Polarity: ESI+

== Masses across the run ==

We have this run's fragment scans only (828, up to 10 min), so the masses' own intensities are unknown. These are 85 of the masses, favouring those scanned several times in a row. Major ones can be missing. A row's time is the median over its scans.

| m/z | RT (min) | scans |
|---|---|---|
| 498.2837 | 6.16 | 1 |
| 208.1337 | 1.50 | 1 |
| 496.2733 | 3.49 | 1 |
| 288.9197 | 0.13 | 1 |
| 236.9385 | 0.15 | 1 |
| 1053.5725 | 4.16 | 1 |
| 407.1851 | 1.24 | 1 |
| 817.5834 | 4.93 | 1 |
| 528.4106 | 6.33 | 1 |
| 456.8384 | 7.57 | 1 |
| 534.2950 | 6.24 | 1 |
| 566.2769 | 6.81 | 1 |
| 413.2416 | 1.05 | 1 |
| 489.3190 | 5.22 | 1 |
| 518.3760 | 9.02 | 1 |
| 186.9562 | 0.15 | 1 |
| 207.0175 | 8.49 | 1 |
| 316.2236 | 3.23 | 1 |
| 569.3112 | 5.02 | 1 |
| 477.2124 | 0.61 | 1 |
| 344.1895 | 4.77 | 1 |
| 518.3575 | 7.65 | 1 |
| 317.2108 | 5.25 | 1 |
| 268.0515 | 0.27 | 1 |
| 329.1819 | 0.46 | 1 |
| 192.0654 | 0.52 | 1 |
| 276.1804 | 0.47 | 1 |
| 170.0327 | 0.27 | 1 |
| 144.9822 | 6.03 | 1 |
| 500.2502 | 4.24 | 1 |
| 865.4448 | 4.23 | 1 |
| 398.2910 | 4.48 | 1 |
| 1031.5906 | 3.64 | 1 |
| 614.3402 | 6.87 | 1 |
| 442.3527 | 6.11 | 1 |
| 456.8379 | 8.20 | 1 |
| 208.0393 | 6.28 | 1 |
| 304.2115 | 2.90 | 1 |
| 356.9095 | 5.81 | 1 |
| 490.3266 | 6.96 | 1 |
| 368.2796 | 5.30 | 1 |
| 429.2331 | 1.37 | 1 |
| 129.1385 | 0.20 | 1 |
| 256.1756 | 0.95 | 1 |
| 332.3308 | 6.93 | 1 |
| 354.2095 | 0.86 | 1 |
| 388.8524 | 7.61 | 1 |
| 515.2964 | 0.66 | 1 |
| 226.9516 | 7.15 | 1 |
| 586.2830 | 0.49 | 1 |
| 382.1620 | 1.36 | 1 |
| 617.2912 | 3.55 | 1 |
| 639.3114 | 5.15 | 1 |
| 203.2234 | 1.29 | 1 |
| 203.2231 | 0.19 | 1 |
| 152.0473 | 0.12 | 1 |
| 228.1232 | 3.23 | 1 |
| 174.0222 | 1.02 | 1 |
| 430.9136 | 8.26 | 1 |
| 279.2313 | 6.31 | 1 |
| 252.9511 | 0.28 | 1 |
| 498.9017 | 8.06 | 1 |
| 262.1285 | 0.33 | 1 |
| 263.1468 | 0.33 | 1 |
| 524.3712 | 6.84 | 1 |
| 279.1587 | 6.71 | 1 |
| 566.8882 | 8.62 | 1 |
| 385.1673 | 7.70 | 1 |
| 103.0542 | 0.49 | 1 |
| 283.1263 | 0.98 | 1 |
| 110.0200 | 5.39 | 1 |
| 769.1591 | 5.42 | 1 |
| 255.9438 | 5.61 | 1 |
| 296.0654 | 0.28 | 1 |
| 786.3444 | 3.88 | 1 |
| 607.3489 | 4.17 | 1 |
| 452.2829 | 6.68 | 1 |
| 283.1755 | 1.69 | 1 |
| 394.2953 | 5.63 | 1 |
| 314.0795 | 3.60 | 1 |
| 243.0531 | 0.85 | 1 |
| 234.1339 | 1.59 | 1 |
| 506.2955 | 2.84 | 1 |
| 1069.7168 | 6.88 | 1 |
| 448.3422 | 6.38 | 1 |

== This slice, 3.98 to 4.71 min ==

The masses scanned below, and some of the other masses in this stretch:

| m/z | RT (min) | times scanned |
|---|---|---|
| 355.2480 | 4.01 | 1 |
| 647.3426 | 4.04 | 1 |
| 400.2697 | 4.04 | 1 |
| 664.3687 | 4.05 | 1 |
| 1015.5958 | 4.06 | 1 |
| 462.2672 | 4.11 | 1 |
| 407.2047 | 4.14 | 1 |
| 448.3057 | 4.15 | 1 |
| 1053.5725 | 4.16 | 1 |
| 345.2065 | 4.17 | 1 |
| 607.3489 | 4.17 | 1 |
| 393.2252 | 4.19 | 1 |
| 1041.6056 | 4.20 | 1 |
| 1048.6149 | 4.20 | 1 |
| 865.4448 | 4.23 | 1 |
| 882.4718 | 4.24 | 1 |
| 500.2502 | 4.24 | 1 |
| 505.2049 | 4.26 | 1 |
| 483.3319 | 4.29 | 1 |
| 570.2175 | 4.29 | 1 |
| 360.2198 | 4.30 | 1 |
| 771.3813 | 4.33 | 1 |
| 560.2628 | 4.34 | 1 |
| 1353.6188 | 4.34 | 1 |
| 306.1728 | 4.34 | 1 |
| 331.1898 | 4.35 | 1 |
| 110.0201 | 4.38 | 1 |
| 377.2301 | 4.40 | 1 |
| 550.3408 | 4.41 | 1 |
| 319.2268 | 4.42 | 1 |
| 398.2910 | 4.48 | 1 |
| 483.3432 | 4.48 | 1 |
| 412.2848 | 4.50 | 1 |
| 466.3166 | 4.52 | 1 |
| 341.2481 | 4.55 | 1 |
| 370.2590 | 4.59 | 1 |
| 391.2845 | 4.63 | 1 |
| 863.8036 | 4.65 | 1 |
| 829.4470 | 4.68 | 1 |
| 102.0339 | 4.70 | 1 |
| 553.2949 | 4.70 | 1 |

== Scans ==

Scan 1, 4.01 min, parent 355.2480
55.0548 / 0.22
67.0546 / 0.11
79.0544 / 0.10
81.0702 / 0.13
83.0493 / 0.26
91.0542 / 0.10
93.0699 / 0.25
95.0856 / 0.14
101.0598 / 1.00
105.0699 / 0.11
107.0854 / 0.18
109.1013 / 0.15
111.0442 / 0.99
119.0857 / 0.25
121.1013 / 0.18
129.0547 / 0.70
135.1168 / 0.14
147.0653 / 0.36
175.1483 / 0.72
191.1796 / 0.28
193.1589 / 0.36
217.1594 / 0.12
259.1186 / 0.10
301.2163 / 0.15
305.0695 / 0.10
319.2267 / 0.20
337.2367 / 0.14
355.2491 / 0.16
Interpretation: Ion formula C20H35O5+; adduct and structure open.
Chance of each structure for C20H34O5 [M+H]+:
- CCCCCCC=CC1C(O)CC(O)C1CC(=O)CCCCC(=O)O, p=0.10
- CCCCCC(O)C=CC1CCC(O)C1CC(=O)CCCCC(=O)O (in silico), p=0.09
- 6-beta-Prostaglandin I1, CCCCCC(O)C=CC1C(O)CC2OC(CCCCC(=O)O)CC21, p=0.08
- something else, p=0.73
Peak formulas, by exact mass:
- m/z 55.0548 C4H7+
- m/z 67.0546 C5H7+
- m/z 79.0544 C6H7+
- m/z 81.0702 C6H9+
- m/z 83.0493 C5H7O+
- m/z 91.0542 C7H7+
- m/z 93.0699 C7H9+
- m/z 95.0856 C7H11+
- m/z 101.0598 C5H9O2+
- m/z 105.0699 C8H9+
- m/z 107.0854 C8H11+
- m/z 109.1013 C8H13+
- m/z 111.0442 C6H7O2+
- m/z 119.0857 C9H11+
- m/z 121.1013 C9H13+
- m/z 129.0547 C6H9O3+
- m/z 135.1168 C10H15+
- m/z 147.0653 C6H11O4+
- m/z 175.1483 C13H19+ (C7H16O5 lost)
- m/z 191.1796 C14H23+ (C6H12O5 lost)
- m/z 193.1589 C13H21O+ (C7H14O4 lost)
- m/z 301.2163 C20H29O2+ (3 H2O lost)
- m/z 319.2267 C20H31O3+ (2 H2O lost)
- m/z 337.2367 C20H33O4+ (H2O lost)
- m/z 355.2491 C20H35O5+ (precursor)

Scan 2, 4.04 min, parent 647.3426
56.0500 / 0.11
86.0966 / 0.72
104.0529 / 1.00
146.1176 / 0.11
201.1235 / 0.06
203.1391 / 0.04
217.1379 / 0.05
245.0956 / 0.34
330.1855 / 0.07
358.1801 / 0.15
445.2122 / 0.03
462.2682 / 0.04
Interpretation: C28H51N6O9S+; most likely C28H50N6O9S as [M+H]+. No structure assigned.
Peak formulas, by exact mass:
- m/z 56.0500 C3H6N+
- m/z 86.0966 C5H12N+
- m/z 104.0529 C4H10NS+
- m/z 146.1176 C7H16NO2+
- m/z 201.1235 C9H17N2O3+
- m/z 203.1391 C9H19N2O3+
- m/z 217.1379 C10H21N2OS+
- m/z 358.1801 C16H28N3O4S+

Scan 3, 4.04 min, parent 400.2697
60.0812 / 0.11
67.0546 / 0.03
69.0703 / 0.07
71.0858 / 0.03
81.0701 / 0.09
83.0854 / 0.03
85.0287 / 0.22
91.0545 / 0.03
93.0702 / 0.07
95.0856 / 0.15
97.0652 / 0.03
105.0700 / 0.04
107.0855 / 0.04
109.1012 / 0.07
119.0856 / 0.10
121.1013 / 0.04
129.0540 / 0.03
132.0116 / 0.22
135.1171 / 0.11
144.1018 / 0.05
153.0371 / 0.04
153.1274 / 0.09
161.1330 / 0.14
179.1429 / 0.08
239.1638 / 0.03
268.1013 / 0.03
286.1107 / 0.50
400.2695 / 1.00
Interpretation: Lipid: CAR 14:2;O2 (C21H37NO6, [M+H]+). Only the carbons, unsaturation and extra oxygens of the chain are known.
Peak formulas, by exact mass:
- m/z 60.0812 C3H10N+
- m/z 67.0546 C5H7+
- m/z 69.0703 C5H9+
- m/z 71.0858 C5H11+
- m/z 81.0701 C6H9+
- m/z 83.0854 C6H11+
- m/z 85.0287 C4H5O2+
- m/z 91.0545 C7H7+
- m/z 93.0702 C7H9+
- m/z 95.0856 C7H11+
- m/z 97.0652 C6H9O+
- m/z 105.0700 C8H9+
- m/z 107.0855 C8H11+
- m/z 109.1012 C8H13+
- m/z 119.0856 C9H11+
- m/z 121.1013 C9H13+
- m/z 129.0540 C6H9O3+
- m/z 135.1171 C10H15+
- m/z 144.1018 C7H14NO2+
- m/z 153.1274 C10H17O+
- m/z 161.1330 C12H17+
- m/z 179.1429 C12H19O+
- m/z 239.1638 C14H23O3+ (C7H15NO3 lost)
- m/z 400.2695 C21H38NO6+ (precursor)

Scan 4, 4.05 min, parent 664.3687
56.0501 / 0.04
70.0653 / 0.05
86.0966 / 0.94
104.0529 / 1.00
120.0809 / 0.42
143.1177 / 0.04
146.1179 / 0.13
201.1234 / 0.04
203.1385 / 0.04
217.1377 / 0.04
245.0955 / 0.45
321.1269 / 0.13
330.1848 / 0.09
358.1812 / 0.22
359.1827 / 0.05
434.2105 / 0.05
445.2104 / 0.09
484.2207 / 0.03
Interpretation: Appears at about the same time as scan 2, and the two masses fit one molecule, C28H50N6O9S, as [M+H]+ there and [M+NH4]+ here. That would make the ion C28H54N7O9S+.
Peak formulas, by exact mass:
- m/z 70.0653 C4H8N+
- m/z 86.0966 C5H12N+
- m/z 104.0529 C4H10NS+
- m/z 120.0809 C8H10N+
- m/z 143.1177 C7H15N2O+
- m/z 146.1179 C7H16NO2+
- m/z 201.1234 C9H17N2O3+

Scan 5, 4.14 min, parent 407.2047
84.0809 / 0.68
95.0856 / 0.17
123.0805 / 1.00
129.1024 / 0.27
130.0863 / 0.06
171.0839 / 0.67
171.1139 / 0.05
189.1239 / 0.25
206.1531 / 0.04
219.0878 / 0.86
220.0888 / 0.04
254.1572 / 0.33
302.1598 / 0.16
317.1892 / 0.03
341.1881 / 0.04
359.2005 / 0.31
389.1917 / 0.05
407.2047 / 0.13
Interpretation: C18H35N2O4S2+; most likely C18H34N2O4S2 as [M+H]+. No structure assigned. Class: Carboxylic acids and derivatives.
Chance of each structure for C18H34N2O4S2 [M+H]+:
- CSCCC(CCCCC(=O)NCCCCC(NC(C)=O)C(=O)O)SC (in silico), p=0.12
- something else, p=0.88
Peak formulas, by exact mass:
- m/z 84.0809 C5H10N+
- m/z 95.0856 C7H11+
- m/z 123.0805 C8H11O+
- m/z 129.1024 C6H13N2O+
- m/z 130.0863 C6H12NO2+
- m/z 171.0839 C9H15OS+
- m/z 171.1139 C8H15N2O2+
- m/z 189.1239 C8H17N2O3+
- m/z 219.0878 C10H19OS2+ (C8H16N2O3 lost)
- m/z 254.1572 C14H24NOS+ (C4H11NO3S lost)
- m/z 359.2005 C17H31N2O4S+ (CH4S lost)
- m/z 389.1917 C18H33N2O3S2+ (H2O lost)
- m/z 407.2047 C18H35N2O4S2+ (precursor)

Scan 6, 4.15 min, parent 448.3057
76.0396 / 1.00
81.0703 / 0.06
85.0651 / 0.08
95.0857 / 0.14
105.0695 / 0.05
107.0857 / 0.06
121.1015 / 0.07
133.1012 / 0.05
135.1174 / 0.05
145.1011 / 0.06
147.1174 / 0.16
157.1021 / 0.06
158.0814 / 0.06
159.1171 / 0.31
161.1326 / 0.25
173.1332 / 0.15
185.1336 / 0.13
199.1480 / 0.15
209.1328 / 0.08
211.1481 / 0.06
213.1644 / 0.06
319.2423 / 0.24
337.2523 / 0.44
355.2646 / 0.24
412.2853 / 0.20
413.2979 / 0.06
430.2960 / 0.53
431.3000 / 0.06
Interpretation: C26H42NO5+; most likely C26H41NO5 as [M+H]+. No structure assigned. Class: Steroids and steroid derivatives.
Chance of each structure for C26H41NO5 [M+H]+:
- 7-oxo-glycolithocholate, CC(CCC(=O)NCC(=O)O)C1CCC2C3C(=O)CC4CC(O)CCC4(C)C3CCC12C, p=0.18
- CC(CCC(=O)NCC(=O)O)C1CCC2C3CC(=O)C4CC(O)CCC4(C)C3CCC12C (in silico), p=0.03
- something else, p=0.79
Peak formulas, by exact mass:
- m/z 76.0396 C2H6NO2+
- m/z 81.0703 C6H9+
- m/z 85.0651 C5H9O+
- m/z 95.0857 C7H11+
- m/z 105.0695 C8H9+
- m/z 107.0857 C8H11+
- m/z 121.1015 C9H13+
- m/z 133.1012 C10H13+
- m/z 135.1174 C10H15+
- m/z 145.1011 C11H13+
- m/z 147.1174 C11H15+
- m/z 157.1021 C12H13+
- m/z 158.0814 C7H12NO3+
- m/z 159.1171 C12H15+
- m/z 161.1326 C12H17+
- m/z 173.1332 C13H17+
- m/z 185.1336 C14H17+
- m/z 199.1480 C15H19+
- m/z 209.1328 C16H17+
- m/z 211.1481 C16H19+
- m/z 213.1644 C16H21+
- m/z 319.2423 C24H31+
- m/z 337.2523 C24H33O+
- m/z 355.2646 C24H35O2+ (C2H7NO3 lost)
- m/z 412.2853 C26H38NO3+ (2 H2O lost)
- m/z 430.2960 C26H40NO4+ (H2O lost)

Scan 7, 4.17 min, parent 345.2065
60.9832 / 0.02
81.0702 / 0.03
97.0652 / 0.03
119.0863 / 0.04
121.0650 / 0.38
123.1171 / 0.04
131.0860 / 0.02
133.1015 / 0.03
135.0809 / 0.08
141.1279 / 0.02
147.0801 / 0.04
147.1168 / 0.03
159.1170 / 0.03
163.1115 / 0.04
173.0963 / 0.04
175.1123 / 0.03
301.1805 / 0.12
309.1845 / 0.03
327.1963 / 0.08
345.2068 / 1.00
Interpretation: Ion formula C21H29O4+; adduct and structure open. Class: Steroids and steroid derivatives.
Peak formulas, by exact mass:
- m/z 81.0702 C6H9+
- m/z 97.0652 C6H9O+
- m/z 119.0863 C9H11+
- m/z 121.0650 C8H9O+
- m/z 123.1171 C9H15+
- m/z 131.0860 C10H11+
- m/z 133.1015 C10H13+
- m/z 135.0809 C9H11O+
- m/z 141.1279 C9H17O+
- m/z 147.0801 C10H11O+ (C11H18O3 lost)
- m/z 147.1168 C11H15+ (C10H14O4 lost)
- m/z 159.1170 C12H15+ (C9H14O4 lost)
- m/z 163.1115 C11H15O+ (C10H14O3 lost)
- m/z 173.0963 C12H13O+ (C9H16O3 lost)
- m/z 175.1123 C12H15O+ (C9H14O3 lost)
- m/z 301.1805 C19H25O3+ (C2H4O lost)
- m/z 309.1845 C21H25O2+ (2 H2O lost)
- m/z 327.1963 C21H27O3+ (H2O lost)
- m/z 345.2068 C21H29O4+ (precursor)

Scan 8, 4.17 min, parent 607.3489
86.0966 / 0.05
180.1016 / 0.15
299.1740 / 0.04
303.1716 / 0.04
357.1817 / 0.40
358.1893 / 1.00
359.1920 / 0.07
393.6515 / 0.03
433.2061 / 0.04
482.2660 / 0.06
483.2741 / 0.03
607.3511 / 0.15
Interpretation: Best ion formula, uncertain: C34H47N4O6+.
Chance of each structure for C34H46N4O6 [M+H]+:
- CCC1=C(C)C(Cc2[nH]c(C=C3N=C(CC4NC(=O)C(C)C4CC)C(C)=C3CCC(=O)O)c(CCC(=O)OC)c2C)NC1=O (in silico), p=0.14
- CCC1=C(C)C(Cc2[nH]c(C=C3N=C(CC4NC(=O)C(C)C4CC)C(C)=C3CCC(=O)OC)c(CCC(=O)O)c2C)NC1=O (in silico), p=0.03
- something else, p=0.83
Peak formulas, by exact mass:
- m/z 86.0966 C5H12N+
- m/z 180.1016 C10H14NO2+
- m/z 357.1817 C20H25N2O4+
- m/z 358.1893 C20H26N2O4+•
- m/z 482.2660 C27H36N3O5+ (C7H11NO lost)
- m/z 607.3511 C34H47N4O6+ (precursor)

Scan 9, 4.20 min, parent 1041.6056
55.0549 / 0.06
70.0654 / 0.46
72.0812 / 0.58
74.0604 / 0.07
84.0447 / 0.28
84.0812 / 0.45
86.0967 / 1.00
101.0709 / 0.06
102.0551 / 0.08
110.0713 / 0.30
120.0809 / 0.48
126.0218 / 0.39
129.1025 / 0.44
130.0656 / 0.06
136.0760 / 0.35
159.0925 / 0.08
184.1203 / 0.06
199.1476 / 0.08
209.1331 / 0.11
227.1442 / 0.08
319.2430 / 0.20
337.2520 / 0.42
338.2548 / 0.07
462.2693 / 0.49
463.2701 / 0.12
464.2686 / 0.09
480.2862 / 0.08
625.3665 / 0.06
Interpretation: By mass alone: 136.0760 C8H10NO+, 130.0656 C9H8N+, 129.1025 C6H13N2O+, 120.0809 C8H10N+, 110.0713 C5H8N3+, 102.0551 C4H8NO2+, 101.0709 C4H9N2O+, 86.0967 C5H12N+, 84.0812 C5H10N+, 84.0447 C4H6NO+, 74.0604 C3H8NO+, 72.0812 C4H10N+, 70.0654 C4H8N+, 55.0549 C4H7+.

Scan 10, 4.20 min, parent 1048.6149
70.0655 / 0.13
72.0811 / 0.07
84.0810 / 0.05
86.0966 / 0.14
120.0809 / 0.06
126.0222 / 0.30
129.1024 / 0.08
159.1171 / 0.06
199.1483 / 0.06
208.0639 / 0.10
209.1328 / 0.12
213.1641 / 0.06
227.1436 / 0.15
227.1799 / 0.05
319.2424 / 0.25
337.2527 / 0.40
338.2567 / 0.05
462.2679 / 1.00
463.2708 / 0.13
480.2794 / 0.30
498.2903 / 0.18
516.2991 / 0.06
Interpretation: Ion formula C52H94N3O14S2+; adduct and structure open. Another ion of the same compound would help confirm this.
Peak formulas, by exact mass:
- m/z 70.0655 C4H8N+
- m/z 72.0811 C4H10N+
- m/z 84.0810 C5H10N+
- m/z 86.0966 C5H12N+
- m/z 120.0809 C8H10N+
- m/z 126.0222 C2H8NO3S+
- m/z 129.1024 C6H13N2O+
- m/z 159.1171 C12H15+
- m/z 199.1483 C15H19+
- m/z 208.0639 C7H14NO4S+
- m/z 213.1641 C16H21+
- m/z 227.1436 C16H19O+
- m/z 227.1799 C17H23+
- m/z 516.2991 C26H46NO7S+

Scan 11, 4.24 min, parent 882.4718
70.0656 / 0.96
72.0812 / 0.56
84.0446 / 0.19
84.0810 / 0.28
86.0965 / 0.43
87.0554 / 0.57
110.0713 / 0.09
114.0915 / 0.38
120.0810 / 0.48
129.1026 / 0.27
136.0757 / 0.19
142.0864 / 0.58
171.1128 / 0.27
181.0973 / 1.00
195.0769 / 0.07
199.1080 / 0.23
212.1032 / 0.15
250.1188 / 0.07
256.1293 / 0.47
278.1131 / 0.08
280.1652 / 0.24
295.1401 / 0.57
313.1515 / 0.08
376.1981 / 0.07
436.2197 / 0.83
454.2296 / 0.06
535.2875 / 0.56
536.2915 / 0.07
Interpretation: By mass alone: 171.1128 C8H15N2O2+, 142.0864 C7H12NO2+, 136.0757 C8H10NO+, 129.1026 C6H13N2O+, 120.0810 C8H10N+, 114.0915 C6H12NO+, 110.0713 C5H8N3+, 87.0554 C3H7N2O+, 86.0965 C5H12N+, 84.0810 C5H10N+, 84.0446 C4H6NO+, 72.0812 C4H10N+, 70.0656 C4H8N+.

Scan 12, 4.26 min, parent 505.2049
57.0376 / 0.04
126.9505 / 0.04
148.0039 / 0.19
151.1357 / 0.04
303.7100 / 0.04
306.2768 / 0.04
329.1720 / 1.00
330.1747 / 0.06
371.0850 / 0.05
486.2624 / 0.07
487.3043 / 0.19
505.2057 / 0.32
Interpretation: C24H34NaO10+; most likely C24H34O10 as [M+Na]+. No structure assigned.
Peak formulas, by exact mass:
- m/z 329.1720 C18H26NaO4+ (C6H8O6 lost)
- m/z 505.2057 C24H34NaO10+ (precursor)

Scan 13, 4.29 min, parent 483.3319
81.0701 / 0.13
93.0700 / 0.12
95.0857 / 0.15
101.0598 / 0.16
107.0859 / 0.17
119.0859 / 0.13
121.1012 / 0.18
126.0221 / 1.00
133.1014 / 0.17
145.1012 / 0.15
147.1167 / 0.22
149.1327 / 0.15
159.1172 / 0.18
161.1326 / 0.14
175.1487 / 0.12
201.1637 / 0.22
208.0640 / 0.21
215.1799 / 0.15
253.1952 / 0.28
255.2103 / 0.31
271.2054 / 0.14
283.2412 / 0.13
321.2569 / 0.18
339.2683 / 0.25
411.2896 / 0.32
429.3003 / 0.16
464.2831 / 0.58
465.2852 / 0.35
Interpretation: C27H47O7+; most likely C27H46O7 as [M+H]+. No structure assigned. Class: Steroids and steroid derivatives. A better scan would help confirm this.
Peak formulas, by exact mass:
- m/z 81.0701 C6H9+
- m/z 93.0700 C7H9+
- m/z 95.0857 C7H11+
- m/z 101.0598 C5H9O2+
- m/z 107.0859 C8H11+
- m/z 119.0859 C9H11+
- m/z 121.1012 C9H13+
- m/z 133.1014 C10H13+
- m/z 145.1012 C11H13+
- m/z 147.1167 C11H15+
- m/z 149.1327 C11H17+
- m/z 159.1172 C12H15+
- m/z 161.1326 C12H17+
- m/z 175.1487 C13H19+
- m/z 201.1637 C15H21+
- m/z 215.1799 C16H23+
- m/z 253.1952 C19H25+
- m/z 255.2103 C19H27+
- m/z 321.2569 C24H33+
- m/z 339.2683 C24H35O+
- m/z 411.2896 C27H39O3+
- m/z 429.3003 C27H41O4+ (3 H2O lost)

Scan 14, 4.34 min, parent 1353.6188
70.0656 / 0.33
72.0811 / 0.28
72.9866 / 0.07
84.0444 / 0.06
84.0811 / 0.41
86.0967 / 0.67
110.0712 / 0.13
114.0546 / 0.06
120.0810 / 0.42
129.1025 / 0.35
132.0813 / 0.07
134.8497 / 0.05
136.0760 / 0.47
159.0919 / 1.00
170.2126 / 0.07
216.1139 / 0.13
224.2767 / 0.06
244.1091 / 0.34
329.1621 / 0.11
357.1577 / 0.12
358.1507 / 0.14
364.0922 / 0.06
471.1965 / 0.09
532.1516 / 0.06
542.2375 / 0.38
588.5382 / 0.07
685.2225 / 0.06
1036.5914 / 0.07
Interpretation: By mass alone: 159.0919 C10H11N2+, 136.0760 C8H10NO+, 132.0813 C9H10N+, 129.1025 C6H13N2O+, 120.0810 C8H10N+, 114.0546 C5H8NO2+, 110.0712 C5H8N3+, 86.0967 C5H12N+, 84.0811 C5H10N+, 84.0444 C4H6NO+, 72.0811 C4H10N+, 70.0656 C4H8N+.

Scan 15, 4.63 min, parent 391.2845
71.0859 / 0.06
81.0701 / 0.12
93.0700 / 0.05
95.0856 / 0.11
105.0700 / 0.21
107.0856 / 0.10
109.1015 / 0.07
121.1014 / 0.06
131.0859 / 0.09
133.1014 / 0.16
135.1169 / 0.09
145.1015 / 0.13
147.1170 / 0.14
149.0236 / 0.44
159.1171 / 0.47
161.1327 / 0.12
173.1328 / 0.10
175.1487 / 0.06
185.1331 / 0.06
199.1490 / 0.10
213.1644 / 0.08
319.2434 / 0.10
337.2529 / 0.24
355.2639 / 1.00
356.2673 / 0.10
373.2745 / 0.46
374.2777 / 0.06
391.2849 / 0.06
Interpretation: [M+H-H2O]+ of C24H40O5; probably cholic acid, CC(CCC(=O)O)C1CCC2C3C(O)CC4CC(O)CCC4(C)C3CC(O)C12C or a near isomer. Class: Steroids and steroid derivatives.
Chance of each structure:
- cholic acid, CC(CCC(=O)O)C1CCC2C3C(O)CC4CC(O)CCC4(C)C3CC(O)C12C as [M+H-H2O]+, p=0.45
- 3beta-Hydroxy-11-oxo-5beta-cholan-24-oic Acid, CC(CCC(=O)O)C1CCC2C3CCC4CC(O)CCC4(C)C3C(=O)CC12C as [M+H]+, p=0.05
- 3alpha,12beta-Dihydroxy-5beta-chol-9(11)-en-24-oic Acid, CC(CCC(=O)O)C1CCC2C3CCC4CC(O)CCC4(C)C3=CC(O)C12C as [M+H]+, p=0.05
- something else, p=0.45
Peak formulas, by exact mass:
- m/z 71.0859 C5H11+
- m/z 81.0701 C6H9+
- m/z 93.0700 C7H9+
- m/z 95.0856 C7H11+
- m/z 105.0700 C8H9+
- m/z 107.0856 C8H11+
- m/z 109.1015 C8H13+
- m/z 121.1014 C9H13+
- m/z 131.0859 C10H11+
- m/z 133.1014 C10H13+
- m/z 135.1169 C10H15+
- m/z 145.1015 C11H13+
- m/z 147.1170 C11H15+
- m/z 149.0236 C8H5O3+
- m/z 159.1171 C12H15+
- m/z 161.1327 C12H17+
- m/z 173.1328 C13H17+
- m/z 175.1487 C13H19+
- m/z 185.1331 C14H17+
- m/z 199.1490 C15H19+ (C9H20O4 lost)
- m/z 213.1644 C16H21+ (C8H18O4 lost)
- m/z 319.2434 C24H31+
- m/z 337.2529 C24H33O+ (3 H2O lost)
- m/z 355.2639 C24H35O2+ (2 H2O lost)
- m/z 373.2745 C24H37O3+ (H2O lost)
- m/z 391.2849 C24H39O4+ (precursor)

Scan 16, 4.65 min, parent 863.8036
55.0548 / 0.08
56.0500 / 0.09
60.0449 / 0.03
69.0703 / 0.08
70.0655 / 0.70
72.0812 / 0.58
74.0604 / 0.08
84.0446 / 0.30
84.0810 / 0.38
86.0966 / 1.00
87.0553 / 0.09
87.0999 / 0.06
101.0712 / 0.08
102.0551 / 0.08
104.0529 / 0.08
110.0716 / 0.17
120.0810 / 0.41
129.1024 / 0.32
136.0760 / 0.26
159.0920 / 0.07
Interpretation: By mass alone: 159.0920 C10H11N2+, 136.0760 C8H10NO+, 129.1024 C6H13N2O+, 120.0810 C8H10N+, 110.0716 C5H8N3+, 102.0551 C4H8NO2+, 101.0712 C4H9N2O+, 87.0553 C3H7N2O+, 86.0966 C5H12N+, 84.0810 C5H10N+, 84.0446 C4H6NO+, 74.0604 C3H8NO+, 72.0812 C4H10N+, 70.0655 C4H8N+, 69.0703 C5H9+, 56.0500 C3H6N+, 55.0548 C4H7+.

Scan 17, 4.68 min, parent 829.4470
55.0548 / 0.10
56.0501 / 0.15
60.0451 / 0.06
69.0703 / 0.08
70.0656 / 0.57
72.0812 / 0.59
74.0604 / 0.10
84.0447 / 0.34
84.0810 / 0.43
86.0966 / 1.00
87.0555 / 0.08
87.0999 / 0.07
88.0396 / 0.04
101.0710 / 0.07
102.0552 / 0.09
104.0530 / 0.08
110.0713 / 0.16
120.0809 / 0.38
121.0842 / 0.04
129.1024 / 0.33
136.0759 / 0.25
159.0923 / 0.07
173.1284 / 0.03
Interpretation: By mass alone: 159.0923 C10H11N2+, 136.0759 C8H10NO+, 129.1024 C6H13N2O+, 120.0809 C8H10N+, 110.0713 C5H8N3+, 102.0552 C4H8NO2+, 101.0710 C4H9N2O+, 87.0555 C3H7N2O+, 86.0966 C5H12N+, 84.0810 C5H10N+, 84.0447 C4H6NO+, 74.0604 C3H8NO+, 72.0812 C4H10N+, 70.0656 C4H8N+, 69.0703 C5H9+, 56.0501 C3H6N+, 55.0548 C4H7+.

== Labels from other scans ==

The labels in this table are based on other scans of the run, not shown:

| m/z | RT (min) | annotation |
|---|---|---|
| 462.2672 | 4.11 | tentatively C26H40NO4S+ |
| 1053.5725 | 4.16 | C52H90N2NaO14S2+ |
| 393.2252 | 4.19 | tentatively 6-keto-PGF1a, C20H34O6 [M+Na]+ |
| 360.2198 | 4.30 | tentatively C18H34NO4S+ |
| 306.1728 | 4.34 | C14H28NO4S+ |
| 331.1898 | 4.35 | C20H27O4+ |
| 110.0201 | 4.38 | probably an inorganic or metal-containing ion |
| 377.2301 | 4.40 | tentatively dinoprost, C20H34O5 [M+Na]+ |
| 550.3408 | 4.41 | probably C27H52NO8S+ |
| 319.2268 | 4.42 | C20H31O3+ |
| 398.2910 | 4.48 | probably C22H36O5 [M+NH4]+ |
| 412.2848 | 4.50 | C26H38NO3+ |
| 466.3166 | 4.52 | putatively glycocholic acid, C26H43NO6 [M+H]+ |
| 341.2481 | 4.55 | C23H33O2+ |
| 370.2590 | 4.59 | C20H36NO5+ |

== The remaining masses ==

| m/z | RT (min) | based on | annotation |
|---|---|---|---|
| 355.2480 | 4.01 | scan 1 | C20H35O5+ |
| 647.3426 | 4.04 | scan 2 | probably C28H50N6O9S [M+H]+ |
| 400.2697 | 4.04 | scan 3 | CAR 14:2;O2, C21H37NO6 [M+H]+ |
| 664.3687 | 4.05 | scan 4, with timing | probably [M+NH4]+ of the molecule that gives 647.3426 (C28H50N6O9S) |
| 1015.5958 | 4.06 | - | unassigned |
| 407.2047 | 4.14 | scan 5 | probably C18H34N2O4S2 [M+H]+ |
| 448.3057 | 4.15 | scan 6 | probably C26H41NO5 [M+H]+ |
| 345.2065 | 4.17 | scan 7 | C21H29O4+ |
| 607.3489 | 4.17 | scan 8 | tentatively C34H47N4O6+ |
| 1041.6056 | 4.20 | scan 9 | unassigned |
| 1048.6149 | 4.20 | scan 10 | probably C52H94N3O14S2+ |
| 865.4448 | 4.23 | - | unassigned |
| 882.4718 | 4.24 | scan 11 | unassigned |
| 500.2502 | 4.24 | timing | probably [M+NH4]+ of the molecule that gives 505.2049 (C24H34O10) |
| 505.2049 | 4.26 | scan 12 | probably C24H34O10 [M+Na]+ |
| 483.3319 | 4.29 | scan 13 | probably C27H46O7 [M+H]+ |
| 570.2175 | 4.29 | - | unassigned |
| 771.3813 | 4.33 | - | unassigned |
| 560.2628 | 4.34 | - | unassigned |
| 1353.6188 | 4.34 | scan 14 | unassigned |
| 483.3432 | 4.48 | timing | probably [M+NH4]+ of the molecule that gives 466.3166 (putatively glycocholic acid) |
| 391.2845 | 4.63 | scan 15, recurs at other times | likely cholic acid or an isomer, C24H40O5 [M+H-H2O]+ (perhaps background, or a peak's tail) |
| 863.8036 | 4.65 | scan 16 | unassigned |
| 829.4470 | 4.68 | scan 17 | unassigned |
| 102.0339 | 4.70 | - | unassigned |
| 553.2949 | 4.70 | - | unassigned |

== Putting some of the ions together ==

- At 4.04 min, 2 masses probably come from one molecule, C28H50N6O9S: 647.3426 [M+H]+ and 664.3687 [M+NH4]+.
- At 4.26 min, 2 masses probably come from one molecule, C24H34O10: 505.2049 [M+Na]+ and 500.2502 [M+NH4]+.
- At 4.52 min, 2 masses probably come from one molecule, putatively glycocholic acid (C26H43NO6): 466.3166 [M+H]+ and 483.3432 [M+NH4]+.